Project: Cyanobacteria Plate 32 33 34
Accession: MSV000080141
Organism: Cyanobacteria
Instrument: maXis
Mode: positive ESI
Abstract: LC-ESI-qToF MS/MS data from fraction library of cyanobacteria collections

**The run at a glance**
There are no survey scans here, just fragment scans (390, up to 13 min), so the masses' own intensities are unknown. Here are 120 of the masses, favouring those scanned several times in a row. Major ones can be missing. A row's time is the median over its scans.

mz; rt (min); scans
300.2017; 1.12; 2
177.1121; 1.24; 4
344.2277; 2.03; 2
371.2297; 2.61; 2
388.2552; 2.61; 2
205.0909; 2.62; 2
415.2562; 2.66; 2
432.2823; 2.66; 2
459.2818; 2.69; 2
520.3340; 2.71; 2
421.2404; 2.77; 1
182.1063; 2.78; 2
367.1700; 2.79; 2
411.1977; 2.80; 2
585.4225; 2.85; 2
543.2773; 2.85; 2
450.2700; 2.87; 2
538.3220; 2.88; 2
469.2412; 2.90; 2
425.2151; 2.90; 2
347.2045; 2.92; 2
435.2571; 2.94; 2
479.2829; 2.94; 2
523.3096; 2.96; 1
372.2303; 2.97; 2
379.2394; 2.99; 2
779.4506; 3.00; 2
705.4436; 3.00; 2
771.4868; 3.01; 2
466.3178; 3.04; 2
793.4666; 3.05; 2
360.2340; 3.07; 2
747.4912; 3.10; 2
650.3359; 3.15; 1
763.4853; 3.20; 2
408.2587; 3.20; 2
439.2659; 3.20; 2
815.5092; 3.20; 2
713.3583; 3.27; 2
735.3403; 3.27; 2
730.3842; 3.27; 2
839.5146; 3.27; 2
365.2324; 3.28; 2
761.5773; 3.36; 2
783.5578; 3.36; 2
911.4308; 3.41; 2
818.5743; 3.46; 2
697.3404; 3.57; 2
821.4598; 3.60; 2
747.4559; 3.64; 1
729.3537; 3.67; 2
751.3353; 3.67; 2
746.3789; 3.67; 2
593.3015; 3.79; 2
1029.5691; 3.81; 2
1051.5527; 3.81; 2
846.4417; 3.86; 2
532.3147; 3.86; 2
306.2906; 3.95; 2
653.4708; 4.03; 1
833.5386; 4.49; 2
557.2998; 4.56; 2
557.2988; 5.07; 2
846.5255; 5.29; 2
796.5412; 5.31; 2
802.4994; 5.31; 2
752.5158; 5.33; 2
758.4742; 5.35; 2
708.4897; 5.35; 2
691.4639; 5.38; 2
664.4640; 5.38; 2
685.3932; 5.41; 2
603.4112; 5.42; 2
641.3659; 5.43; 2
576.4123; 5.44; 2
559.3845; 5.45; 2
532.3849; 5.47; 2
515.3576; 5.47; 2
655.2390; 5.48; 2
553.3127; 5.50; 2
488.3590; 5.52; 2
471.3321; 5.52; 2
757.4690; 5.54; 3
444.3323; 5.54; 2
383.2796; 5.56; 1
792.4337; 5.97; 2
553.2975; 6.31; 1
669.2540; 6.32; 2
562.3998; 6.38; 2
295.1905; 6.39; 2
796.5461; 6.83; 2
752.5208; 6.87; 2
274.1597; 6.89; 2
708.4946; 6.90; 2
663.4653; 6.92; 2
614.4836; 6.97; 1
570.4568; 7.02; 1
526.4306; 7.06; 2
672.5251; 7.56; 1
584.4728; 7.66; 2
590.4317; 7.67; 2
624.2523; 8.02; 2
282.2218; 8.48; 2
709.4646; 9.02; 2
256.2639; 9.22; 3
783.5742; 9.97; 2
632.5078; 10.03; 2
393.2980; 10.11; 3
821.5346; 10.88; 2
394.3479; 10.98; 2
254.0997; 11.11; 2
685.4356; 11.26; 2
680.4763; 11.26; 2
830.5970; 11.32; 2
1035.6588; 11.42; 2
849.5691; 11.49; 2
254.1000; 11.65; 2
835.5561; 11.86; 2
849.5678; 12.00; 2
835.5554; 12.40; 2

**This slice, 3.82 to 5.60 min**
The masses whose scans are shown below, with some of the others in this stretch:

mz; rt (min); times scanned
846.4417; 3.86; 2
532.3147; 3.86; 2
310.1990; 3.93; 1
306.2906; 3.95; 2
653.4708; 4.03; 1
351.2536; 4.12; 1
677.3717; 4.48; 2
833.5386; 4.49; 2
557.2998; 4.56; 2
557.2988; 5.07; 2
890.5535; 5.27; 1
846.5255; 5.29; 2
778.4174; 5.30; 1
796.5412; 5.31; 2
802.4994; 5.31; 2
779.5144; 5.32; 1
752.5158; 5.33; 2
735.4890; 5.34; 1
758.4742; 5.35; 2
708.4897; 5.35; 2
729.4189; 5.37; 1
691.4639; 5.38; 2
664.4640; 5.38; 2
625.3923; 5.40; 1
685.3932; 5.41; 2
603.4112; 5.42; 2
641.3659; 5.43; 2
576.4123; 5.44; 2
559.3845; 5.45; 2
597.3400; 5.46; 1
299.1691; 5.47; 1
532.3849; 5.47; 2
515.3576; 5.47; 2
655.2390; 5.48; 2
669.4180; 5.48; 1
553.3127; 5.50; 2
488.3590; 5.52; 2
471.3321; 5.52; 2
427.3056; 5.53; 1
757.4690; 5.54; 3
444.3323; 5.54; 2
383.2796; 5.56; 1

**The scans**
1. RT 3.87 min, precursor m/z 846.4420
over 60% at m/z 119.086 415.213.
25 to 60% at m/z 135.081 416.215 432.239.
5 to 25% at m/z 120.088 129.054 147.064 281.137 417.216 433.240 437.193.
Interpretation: Best ion formula, uncertain: C48H64NO12+. Another ion of the same compound would help confirm this.
Peak assignments: 119.086 C9H11+ | 129.054 C6H9O3+ | 135.081 C9H11O+ | 147.064 C6H11O4+ | 281.137 C15H21O5+ | 415.213 C24H31O6+ | 432.239 C24H34NO6+ | 437.193 C26H29O6+

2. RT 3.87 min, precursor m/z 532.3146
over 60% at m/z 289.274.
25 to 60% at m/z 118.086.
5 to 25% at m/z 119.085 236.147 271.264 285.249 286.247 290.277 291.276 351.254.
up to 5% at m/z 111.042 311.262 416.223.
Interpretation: Small ions: 119.085 C9H11+, 118.086 C5H12NO2+. No confident formula. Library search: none.

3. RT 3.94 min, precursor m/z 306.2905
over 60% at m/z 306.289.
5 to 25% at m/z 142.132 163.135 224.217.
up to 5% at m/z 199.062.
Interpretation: Best ion formula, uncertain: C19H36N3+.

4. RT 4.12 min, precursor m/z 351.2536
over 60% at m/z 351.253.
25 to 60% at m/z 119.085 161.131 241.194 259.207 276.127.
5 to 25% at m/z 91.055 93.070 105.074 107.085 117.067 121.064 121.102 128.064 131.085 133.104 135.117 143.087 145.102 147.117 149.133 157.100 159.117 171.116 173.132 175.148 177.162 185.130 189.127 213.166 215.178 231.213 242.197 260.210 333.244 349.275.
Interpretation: A weak lead: MG 18:4, C21H34O4, [M+H]+.
Peak assignments: 91.055 C7H7+ | 93.070 C7H9+ | 107.085 C8H11+ | 119.085 C9H11+ | 121.102 C9H13+ | 131.085 C10H11+ | 135.117 C10H15+ | 145.102 C11H13+ | 147.117 C11H15+ | 149.133 C11H17+ | 159.117 C12H15+ | 171.116 C13H15+ | 173.132 C13H17+ | 175.148 C13H19+ | 189.127 C13H17O+ | 241.194 C18H25+ | 259.207 C18H27O+ loss of C3H8O3 | 333.244 C21H33O3+ loss of H2O | 351.253 precursor

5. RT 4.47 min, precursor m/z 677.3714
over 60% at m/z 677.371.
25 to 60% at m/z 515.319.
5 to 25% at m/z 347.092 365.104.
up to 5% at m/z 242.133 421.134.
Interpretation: Best ion formula, uncertain: C31H58NaO14+.
Peak assignments: 421.134 C15H26NaO12+ | 515.319 C25H48NaO9+ | 677.371 precursor

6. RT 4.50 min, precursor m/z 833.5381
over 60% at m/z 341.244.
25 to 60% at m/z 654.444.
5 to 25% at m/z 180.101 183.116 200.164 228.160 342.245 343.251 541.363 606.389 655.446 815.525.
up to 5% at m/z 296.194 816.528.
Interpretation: Likely formula C43H72N6O10 ([M+H]+, ion C43H73N6O10+).
Peak assignments: 180.101 C10H14NO2+ | 183.116 C14H15+ | 200.164 C11H22NO2+ | 228.160 C12H22NO3+ | 606.389 C31H52N5O7+ | 815.525 C43H71N6O9+ loss of H2O

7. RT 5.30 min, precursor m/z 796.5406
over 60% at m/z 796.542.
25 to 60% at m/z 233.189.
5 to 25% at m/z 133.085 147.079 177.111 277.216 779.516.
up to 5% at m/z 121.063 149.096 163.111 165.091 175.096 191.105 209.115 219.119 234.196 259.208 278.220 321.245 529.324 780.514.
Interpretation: Likely formula C40H74O14 ([M+NH4]+, ion C40H78NO14+).
Peak assignments: 133.085 C6H13O3+ | 149.096 C10H13O+ | 163.111 C11H15O+ | 165.091 C10H13O2+ | 175.096 C8H15O4+ | 233.189 C16H25O+ | 234.196 C16H26O+• | 277.216 C18H29O2+ | 321.245 C23H31N+• | 529.324 C24H49O12+ | 779.516 C40H75O14+ loss of NH3 | 780.514 C39H74NO14+ loss of CH4 | 796.542 precursor
Possible structures for C40H74O14 [M+NH4]+ (probability): Triton X-100.13, CC(C)(C)CC(C)(C)c1ccc(OCCOCCOCCOCCOCCOCCOCCOCCOCCOCCOCCOCCOCCO)cc1, p=46% | CCCCCCCCc1ccc(OCCOCCOCCOCCOCCOCCOCCOCCOCCOCCOCCOCCOCCO)cc1, p=13% | something else, p=41%

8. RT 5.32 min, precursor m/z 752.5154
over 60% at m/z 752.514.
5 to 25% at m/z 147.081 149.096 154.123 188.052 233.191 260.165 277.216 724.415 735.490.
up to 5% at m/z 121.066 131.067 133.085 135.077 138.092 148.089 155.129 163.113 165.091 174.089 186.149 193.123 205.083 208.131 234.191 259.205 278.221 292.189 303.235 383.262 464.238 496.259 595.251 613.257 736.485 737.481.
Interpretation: Best ion formula, uncertain: C38H74NO13+. This scan alone may not settle the call.
Peak assignments: 121.066 C8H9O+ | 133.085 C6H13O3+ | 147.081 C10H11O+ | 148.089 C10H12O+• | 149.096 C10H13O+ | 154.123 C9H16NO+ | 163.113 C11H15O+ | 165.091 C10H13O2+ | 186.149 C10H20NO2+ | 193.123 C12H17O2+ | 233.191 C16H25O+ | 259.205 C18H27O+ | 260.165 C16H22NO2+ | 277.216 C18H29O2+ | 383.262 C18H39O8+ | 735.490 C38H71O13+ loss of NH3 | 736.485 C37H70NO13+ loss of CH4 | 752.514 precursor

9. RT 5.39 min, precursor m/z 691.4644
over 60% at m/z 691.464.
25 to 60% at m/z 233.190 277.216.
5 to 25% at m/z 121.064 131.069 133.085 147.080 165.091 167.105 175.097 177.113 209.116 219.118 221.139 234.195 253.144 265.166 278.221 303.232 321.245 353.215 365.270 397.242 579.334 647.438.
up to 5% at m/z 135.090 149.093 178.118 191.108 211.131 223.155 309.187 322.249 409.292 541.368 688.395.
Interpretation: Tentatively Octoxynol-11, CC(C)(C)CC(C)(C)c1ccc(OCCOCCOCCOCCOCCOCCOCCOCCOCCOCCOCCO)cc1 or a related isomer (C36H66O12, [M+H]+).
Peak assignments: 121.064 C8H9O+ | 133.085 C6H13O3+ | 147.080 C10H11O+ | 165.091 C10H13O2+ | 175.097 C8H15O4+ | 177.113 C8H17O4+ | 209.116 C12H17O3+ | 219.118 C17H15+ | 221.139 C10H21O5+ | 223.155 C10H23O5+ | 233.190 C16H25O+ | 253.144 C14H21O4+ | 265.166 C12H25O6+ | 277.216 C18H29O2+ | 303.232 C20H31O2+ | 309.187 C21H25O2+ | 322.249 C20H34O3+• | 353.215 C16H33O8+ | 365.270 C22H37O4+ | 397.242 C18H37O9+ | 409.292 C24H41O5+ | 579.334 C28H51O12+ | 647.438 C34H63O11+ loss of C2H4O | 691.464 precursor
Possible structures for C36H66O12 [M+H]+ (probability): Octoxynol-11, CC(C)(C)CC(C)(C)c1ccc(OCCOCCOCCOCCOCCOCCOCCOCCOCCOCCOCCO)cc1, p=34% | CCCCCCCCc1ccc(OCCOCCOCCOCCOCCOCCOCCOCCOCCOCCOCCO)cc1, p=11% | something else, p=55%

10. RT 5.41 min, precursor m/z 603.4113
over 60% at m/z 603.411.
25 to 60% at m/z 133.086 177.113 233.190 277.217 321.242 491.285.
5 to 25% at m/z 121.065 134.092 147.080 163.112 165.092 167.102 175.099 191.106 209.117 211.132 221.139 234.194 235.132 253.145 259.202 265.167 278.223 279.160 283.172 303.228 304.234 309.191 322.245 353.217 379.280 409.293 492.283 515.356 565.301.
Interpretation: No confident formula. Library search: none. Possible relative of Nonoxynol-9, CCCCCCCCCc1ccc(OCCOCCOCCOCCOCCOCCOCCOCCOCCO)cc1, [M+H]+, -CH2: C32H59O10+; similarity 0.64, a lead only.

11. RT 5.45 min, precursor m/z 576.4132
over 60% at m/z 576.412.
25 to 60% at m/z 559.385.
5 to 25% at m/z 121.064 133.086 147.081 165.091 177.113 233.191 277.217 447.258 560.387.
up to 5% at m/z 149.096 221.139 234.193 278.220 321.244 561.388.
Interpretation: Likely Anapoe-X-114, CC(C)(C)CC(C)(C)c1ccc(OCCOCCOCCOCCOCCOCCOCCOCCO)cc1 (C30H54O9, [M+NH4]+).
Peak assignments: 121.064 C8H9O+ | 133.086 C6H13O3+ (piece *CCOCCOCCO) | 147.081 C10H11O+ | 149.096 C10H13O+ | 165.091 C10H13O2+ | 177.113 C8H17O4+ (piece *CCOCCOCCOCCO) | 221.139 C10H21O5+ (piece *CCOCCOCCOCCOCCO) | 233.191 C16H25O+ (piece *CCOc1ccc(C(C)(C)CC(C)(C)C)cc1) | 277.217 C18H29O2+ (piece *CCOCCOc1ccc(C(C)(C)CC(C)(C)C)cc1) | 447.258 C22H39O9+ (piece *c1ccc(OCCOCCOCCOCCOCCOCCOCCOCCO)cc1) | 559.385 C30H55O9+ loss of NH3 | 576.412 precursor
Possible structures for C30H54O9 [M+NH4]+ (probability): Anapoe-X-114, CC(C)(C)CC(C)(C)c1ccc(OCCOCCOCCOCCOCCOCCOCCOCCO)cc1, p=74% | CCCCCCCCc1ccc(OCCOCCOCCOCCOCCOCCOCCOCCO)cc1, p=4% | something else, p=22%

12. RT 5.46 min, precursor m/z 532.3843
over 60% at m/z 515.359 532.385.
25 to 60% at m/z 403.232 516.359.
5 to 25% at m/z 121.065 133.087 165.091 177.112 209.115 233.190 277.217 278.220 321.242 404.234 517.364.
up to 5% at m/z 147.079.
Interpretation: Likely CC(C)(C)CC(C)(C)c1ccc(OCCOCCOCCOCCOCCOCCOCCO)cc1 (C28H50O8, [M+NH4]+).
Peak assignments: 121.065 C8H9O+ | 165.091 C10H13O2+ | 233.190 C16H25O+ (piece *CCOc1ccc(C(C)(C)CC(C)(C)C)cc1) | 277.217 C18H29O2+ (piece *CCOCCOc1ccc(C(C)(C)CC(C)(C)C)cc1) | 403.232 C20H35O8+ (piece *c1ccc(OCCOCCOCCOCCOCCOCCOCCO)cc1) | 515.359 C28H51O8+ loss of NH3 | 532.385 precursor
Possible structures for C28H50O8 [M+NH4]+ (probability): CC(C)(C)CC(C)(C)c1ccc(OCCOCCOCCOCCOCCOCCOCCO)cc1, p=75% | CCCCCC(C)(C)c1ccc(OCCOCCOCCOCCOCCOCCOCCO)cc1, p=4% | something else, p=21%

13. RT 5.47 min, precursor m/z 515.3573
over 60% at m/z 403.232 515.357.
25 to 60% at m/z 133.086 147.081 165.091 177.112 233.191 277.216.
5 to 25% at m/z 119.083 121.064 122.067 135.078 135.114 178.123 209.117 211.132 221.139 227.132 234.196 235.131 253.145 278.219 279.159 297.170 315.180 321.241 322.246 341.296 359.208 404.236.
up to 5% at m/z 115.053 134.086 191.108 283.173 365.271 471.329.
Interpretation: Comes out with scan 12, and the two masses fit one molecule, C28H50O8, as [M+NH4]+ there and [M+H]+ here. [M+H]+ of C28H50O8; best candidate, uncertain: CC(C)(C)CC(C)(C)c1ccc(OCCOCCOCCOCCOCCOCCOCCO)cc1.
Peak assignments: 115.053 C9H7+ | 121.064 C8H9O+ | 147.081 C10H11O+ | 165.091 C10H13O2+ | 209.117 C12H17O3+ | 211.132 C12H19O3+ | 233.191 C16H25O+ | 277.216 C18H29O2+ | 279.159 C16H23O4+ | 283.173 C12H27O7+ | 297.170 C16H25O5+ | 315.180 C16H27O6+ | 321.241 C20H33O3+ | 359.208 C18H31O7+ | 365.271 C22H37O4+ | 403.232 C20H35O8+ | 471.329 C26H47O7+ loss of C2H4O | 515.357 precursor
Possible structures for C28H50O8 [M+H]+ (probability): CC(C)(C)CC(C)(C)c1ccc(OCCOCCOCCOCCOCCOCCOCCO)cc1, p=62% | something else, p=38%

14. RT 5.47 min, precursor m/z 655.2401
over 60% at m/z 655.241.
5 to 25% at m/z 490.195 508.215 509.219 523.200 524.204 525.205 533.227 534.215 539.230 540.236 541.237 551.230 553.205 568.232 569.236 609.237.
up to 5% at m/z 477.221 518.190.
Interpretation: Neutral losses: C3H2O3 to 569.236, C5H8O4 to 523.200. Tentative formulas, best first: C35H35N4O9+, score 0.09. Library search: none.

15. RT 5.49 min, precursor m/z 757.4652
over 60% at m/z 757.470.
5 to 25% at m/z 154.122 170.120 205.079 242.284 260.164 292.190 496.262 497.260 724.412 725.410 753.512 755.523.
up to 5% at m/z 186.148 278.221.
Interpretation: Best ion formula, uncertain: C40H65N6O6S+. This scan alone may not settle the call.
Peak assignments: 154.122 C9H16NO+ | 186.148 C10H20NO2+ | 205.079 C11H13N2S+ | 242.284 C16H36N+ | 260.164 C16H22NO2+ | 292.190 C17H26NO3+ | 496.262 C28H38N3O3S+ | 497.260 C27H37N4O3S+ | 757.470 precursor
Possible structures for C40H64N6O6S [M+H]+ (probability): CCC(C)C(C(CC(=O)N1CCCC1C(OC)C(C)C(=O)NC(Cc1ccccc1)c1nccs1)OC)N(C)C(=O)C(NC(=O)C(C)(C)NC)C(C)C, p=9% | CCC(C)C(C(CC(=O)N1CCCC1C(OC)C(C)C(=O)NC(Cc1ccccc1)c1nccs1)OC)N(C)C(=O)C(NC(=O)C(C)(C)CN)C(C)C, p=4% | something else, p=87%

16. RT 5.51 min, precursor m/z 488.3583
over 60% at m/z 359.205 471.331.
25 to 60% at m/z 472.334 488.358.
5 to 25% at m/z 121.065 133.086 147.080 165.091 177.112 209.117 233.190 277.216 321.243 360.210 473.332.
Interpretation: Likely CC(C)(C)CC(C)(C)c1ccc(OCCOCCOCCOCCOCCOCCO)cc1 (C26H46O7, [M+NH4]+).
Peak assignments: 121.065 C8H9O+ | 147.080 C10H11O+ | 165.091 C10H13O2+ | 209.117 C12H17O3+ | 233.190 C16H25O+ (piece *CCOc1ccc(C(C)(C)CC(C)(C)C)cc1) | 359.205 C18H31O7+ (piece *c1ccc(OCCOCCOCCOCCOCCOCCO)cc1) | 471.331 C26H47O7+ loss of NH3 | 488.358 precursor
Possible structures for C26H46O7 [M+NH4]+ (probability): CC(C)(C)CC(C)(C)c1ccc(OCCOCCOCCOCCOCCOCCO)cc1, p=76% | something else, p=24%

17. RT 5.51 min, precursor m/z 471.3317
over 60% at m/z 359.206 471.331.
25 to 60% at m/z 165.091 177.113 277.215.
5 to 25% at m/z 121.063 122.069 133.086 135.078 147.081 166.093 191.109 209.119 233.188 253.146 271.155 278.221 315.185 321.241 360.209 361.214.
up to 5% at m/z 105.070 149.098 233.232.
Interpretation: Elutes with scan 16, and together they fit one molecule, C26H46O7, as [M+NH4]+ there and [M+H]+ here. [M+H]+ of C26H46O7; best candidate, uncertain: CC(C)(C)CC(C)(C)c1ccc(OCCOCCOCCOCCOCCOCCO)cc1.
Peak assignments: 105.070 C8H9+ | 147.081 C10H11O+ | 165.091 C10H13O2+ | 233.188 C16H25O+ | 271.155 C14H23O5+ | 277.215 C18H29O2+ | 321.241 C20H33O3+ | 359.206 C18H31O7+ | 471.331 precursor
Possible structures for C26H46O7 [M+H]+ (probability): CC(C)(C)CC(C)(C)c1ccc(OCCOCCOCCOCCOCCOCCO)cc1, p=60% | something else, p=40%

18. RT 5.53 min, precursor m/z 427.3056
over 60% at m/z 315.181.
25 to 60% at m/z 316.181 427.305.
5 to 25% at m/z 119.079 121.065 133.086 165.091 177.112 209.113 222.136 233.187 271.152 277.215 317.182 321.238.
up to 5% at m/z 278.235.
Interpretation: Likely CC(C)(C)CC(C)(C)c1ccc(OCCOCCOCCOCCOCCO)cc1 (C24H42O6, [M+H]+). Class: Benzene and substituted derivatives.
Peak assignments: 121.065 C8H9O+ | 165.091 C10H13O2+ | 277.215 C18H29O2+ (piece *CCOCCOc1ccc(C(C)(C)CC(C)(C)C)cc1) | 315.181 C16H27O6+ (piece *c1ccc(OCCOCCOCCOCCOCCO)cc1) | 427.305 precursor
Possible structures for C24H42O6 [M+H]+ (probability): CC(C)(C)CC(C)(C)c1ccc(OCCOCCOCCOCCOCCO)cc1, p=72% | something else, p=28%

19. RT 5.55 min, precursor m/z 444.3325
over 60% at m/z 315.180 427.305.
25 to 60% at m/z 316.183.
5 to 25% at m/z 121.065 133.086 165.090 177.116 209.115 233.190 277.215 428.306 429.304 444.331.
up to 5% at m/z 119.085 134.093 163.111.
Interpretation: Comes out with scan 18, and the two masses fit one molecule, C24H42O6, as [M+H]+ there and [M+NH4]+ here. Likely CC(C)(C)CC(C)(C)c1ccc(OCCOCCOCCOCCOCCO)cc1 (C24H42O6, [M+NH4]+).
Peak assignments: 119.085 C9H11+ | 121.065 C8H9O+ | 163.111 C11H15O+ | 165.090 C10H13O2+ | 233.190 C16H25O+ (piece *CCOc1ccc(C(C)(C)CC(C)(C)C)cc1) | 315.180 C16H27O6+ (piece *c1ccc(OCCOCCOCCOCCOCCO)cc1) | 427.305 C24H43O6+ loss of NH3 | 444.331 precursor
Possible structures for C24H42O6 [M+NH4]+ (probability): CC(C)(C)CC(C)(C)c1ccc(OCCOCCOCCOCCOCCO)cc1, p=74% | CCCCCC(C)(C)c1ccc(OCCOCCOCCOCCOCCO)cc1, p=5% | something else, p=21%

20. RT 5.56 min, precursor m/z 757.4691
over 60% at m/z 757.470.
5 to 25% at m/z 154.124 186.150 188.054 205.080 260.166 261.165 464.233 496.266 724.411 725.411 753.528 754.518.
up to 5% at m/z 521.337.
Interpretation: Best ion formula, uncertain: C40H65N6O6S+.

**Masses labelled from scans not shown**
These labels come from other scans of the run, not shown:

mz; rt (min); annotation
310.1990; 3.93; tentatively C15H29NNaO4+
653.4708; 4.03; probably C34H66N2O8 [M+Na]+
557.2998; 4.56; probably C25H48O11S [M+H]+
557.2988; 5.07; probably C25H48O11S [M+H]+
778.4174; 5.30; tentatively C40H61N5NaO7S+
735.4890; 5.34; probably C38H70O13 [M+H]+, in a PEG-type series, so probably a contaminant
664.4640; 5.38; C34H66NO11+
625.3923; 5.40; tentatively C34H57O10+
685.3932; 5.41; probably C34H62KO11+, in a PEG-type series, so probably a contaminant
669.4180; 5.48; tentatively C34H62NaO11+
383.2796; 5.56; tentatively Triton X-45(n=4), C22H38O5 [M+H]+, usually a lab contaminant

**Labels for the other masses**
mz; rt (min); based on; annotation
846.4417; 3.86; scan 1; tentatively C48H64NO12+
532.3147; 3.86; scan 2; not assigned
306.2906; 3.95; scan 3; tentatively C19H36N3+
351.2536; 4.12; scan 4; tentatively MG 18:4, C21H34O4 [M+H]+
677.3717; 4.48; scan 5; tentatively C31H58NaO14+
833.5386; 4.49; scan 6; probably C43H72N6O10 [M+H]+
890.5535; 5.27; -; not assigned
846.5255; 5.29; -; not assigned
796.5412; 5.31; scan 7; probably C40H74O14 [M+NH4]+
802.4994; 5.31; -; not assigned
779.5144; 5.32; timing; probably [M+H]+ of the molecule that gives 796.5412 (C40H74O14)
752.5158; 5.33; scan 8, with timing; probably [M+NH4]+ of the molecule that gives 735.4890 (C38H70O13), in a PEG-type series, so probably a contaminant
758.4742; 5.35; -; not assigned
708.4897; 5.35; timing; probably [M+NH4]+ of the molecule that gives 691.4639 (tentatively Octoxynol-11 or an isomer), usually a lab contaminant
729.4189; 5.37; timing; probably [M+K]+ of the molecule that gives 691.4639 (tentatively Octoxynol-11 or an isomer), usually a lab contaminant
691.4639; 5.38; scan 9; tentatively Octoxynol-11 or an isomer, C36H66O12 [M+H]+, usually a lab contaminant
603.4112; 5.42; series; likely a PEG-type polymer or detergent, one of a series with steps of C2H4O
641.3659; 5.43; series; likely a PEG-type polymer or detergent, one of a series with steps of C2H4O
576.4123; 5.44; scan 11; likely Anapoe-X-114, C30H54O9 [M+NH4]+, usually a lab contaminant
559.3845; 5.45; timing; probably [M+H]+ of the molecule that gives 576.4123 (likely Anapoe-X-114), usually a lab contaminant
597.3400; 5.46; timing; probably [M+K]+ of the molecule that gives 576.4123 (likely Anapoe-X-114), usually a lab contaminant
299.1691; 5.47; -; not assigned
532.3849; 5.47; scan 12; likely CC(C)(C)CC(C)(C)c1ccc(OCCOCCOCCOCCOCCOCCOCCO)cc1, C28H50O8 [M+NH4]+, usually a lab contaminant
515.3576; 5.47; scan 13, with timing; probably [M+H]+ of the molecule that gives 532.3849 (C28H50O8), usually a lab contaminant
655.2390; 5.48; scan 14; not assigned
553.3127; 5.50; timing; probably [M+K]+ of the molecule that gives 532.3849 (C28H50O8), usually a lab contaminant
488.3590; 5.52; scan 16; likely CC(C)(C)CC(C)(C)c1ccc(OCCOCCOCCOCCOCCOCCO)cc1, C26H46O7 [M+NH4]+, usually a lab contaminant
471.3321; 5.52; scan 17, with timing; probably [M+H]+ of the molecule that gives 488.3590 (C26H46O7), usually a lab contaminant
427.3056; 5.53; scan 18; likely CC(C)(C)CC(C)(C)c1ccc(OCCOCCOCCOCCOCCO)cc1, C24H42O6 [M+H]+, usually a lab contaminant
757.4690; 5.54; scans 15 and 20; tentatively C40H65N6O6S+
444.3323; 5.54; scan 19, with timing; probably [M+NH4]+ of the molecule that gives 427.3056 (likely CC(C)(C)CC(C)(C)c1ccc(OCCOCCOCCOCCOCCO)cc1), usually a lab contaminant

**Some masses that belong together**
- At 5.31 min, 2 masses probably come from one molecule, C40H74O14: 796.5412 [M+NH4]+ and 779.5144 [M+H]+.
- At 5.34 min, 2 masses probably come from one molecule, C38H70O13, in a PEG-type series, so probably a contaminant: 735.4890 [M+H]+ and 752.5158 [M+NH4]+.
- At 5.38 min, 3 masses probably come from one molecule, tentatively Octoxynol-11 or an isomer (C36H66O12), usually a lab contaminant: 691.4639 [M+H]+, 708.4897 [M+NH4]+ and 729.4189 [M+K]+.
- At 5.44 min, 3 masses probably come from one molecule, likely Anapoe-X-114 (C30H54O9), usually a lab contaminant: 576.4123 [M+NH4]+, 559.3845 [M+H]+ and 597.3400 [M+K]+.
- At 5.47 min, 3 masses probably come from one molecule, likely CC(C)(C)CC(C)(C)c1ccc(OCCOCCOCCOCCOCCOCCOCCO)cc1 (C28H50O8), usually a lab contaminant: 532.3849 [M+NH4]+, 515.3576 [M+H]+ and 553.3127 [M+K]+.
- At 5.52 min, 2 masses probably come from one molecule, likely CC(C)(C)CC(C)(C)c1ccc(OCCOCCOCCOCCOCCOCCO)cc1 (C26H46O7), usually a lab contaminant: 488.3590 [M+NH4]+ and 471.3321 [M+H]+.
- At 5.53 min, 2 masses probably come from one molecule, likely CC(C)(C)CC(C)(C)c1ccc(OCCOCCOCCOCCOCCO)cc1 (C24H42O6), usually a lab contaminant: 427.3056 [M+H]+ and 444.3323 [M+NH4]+.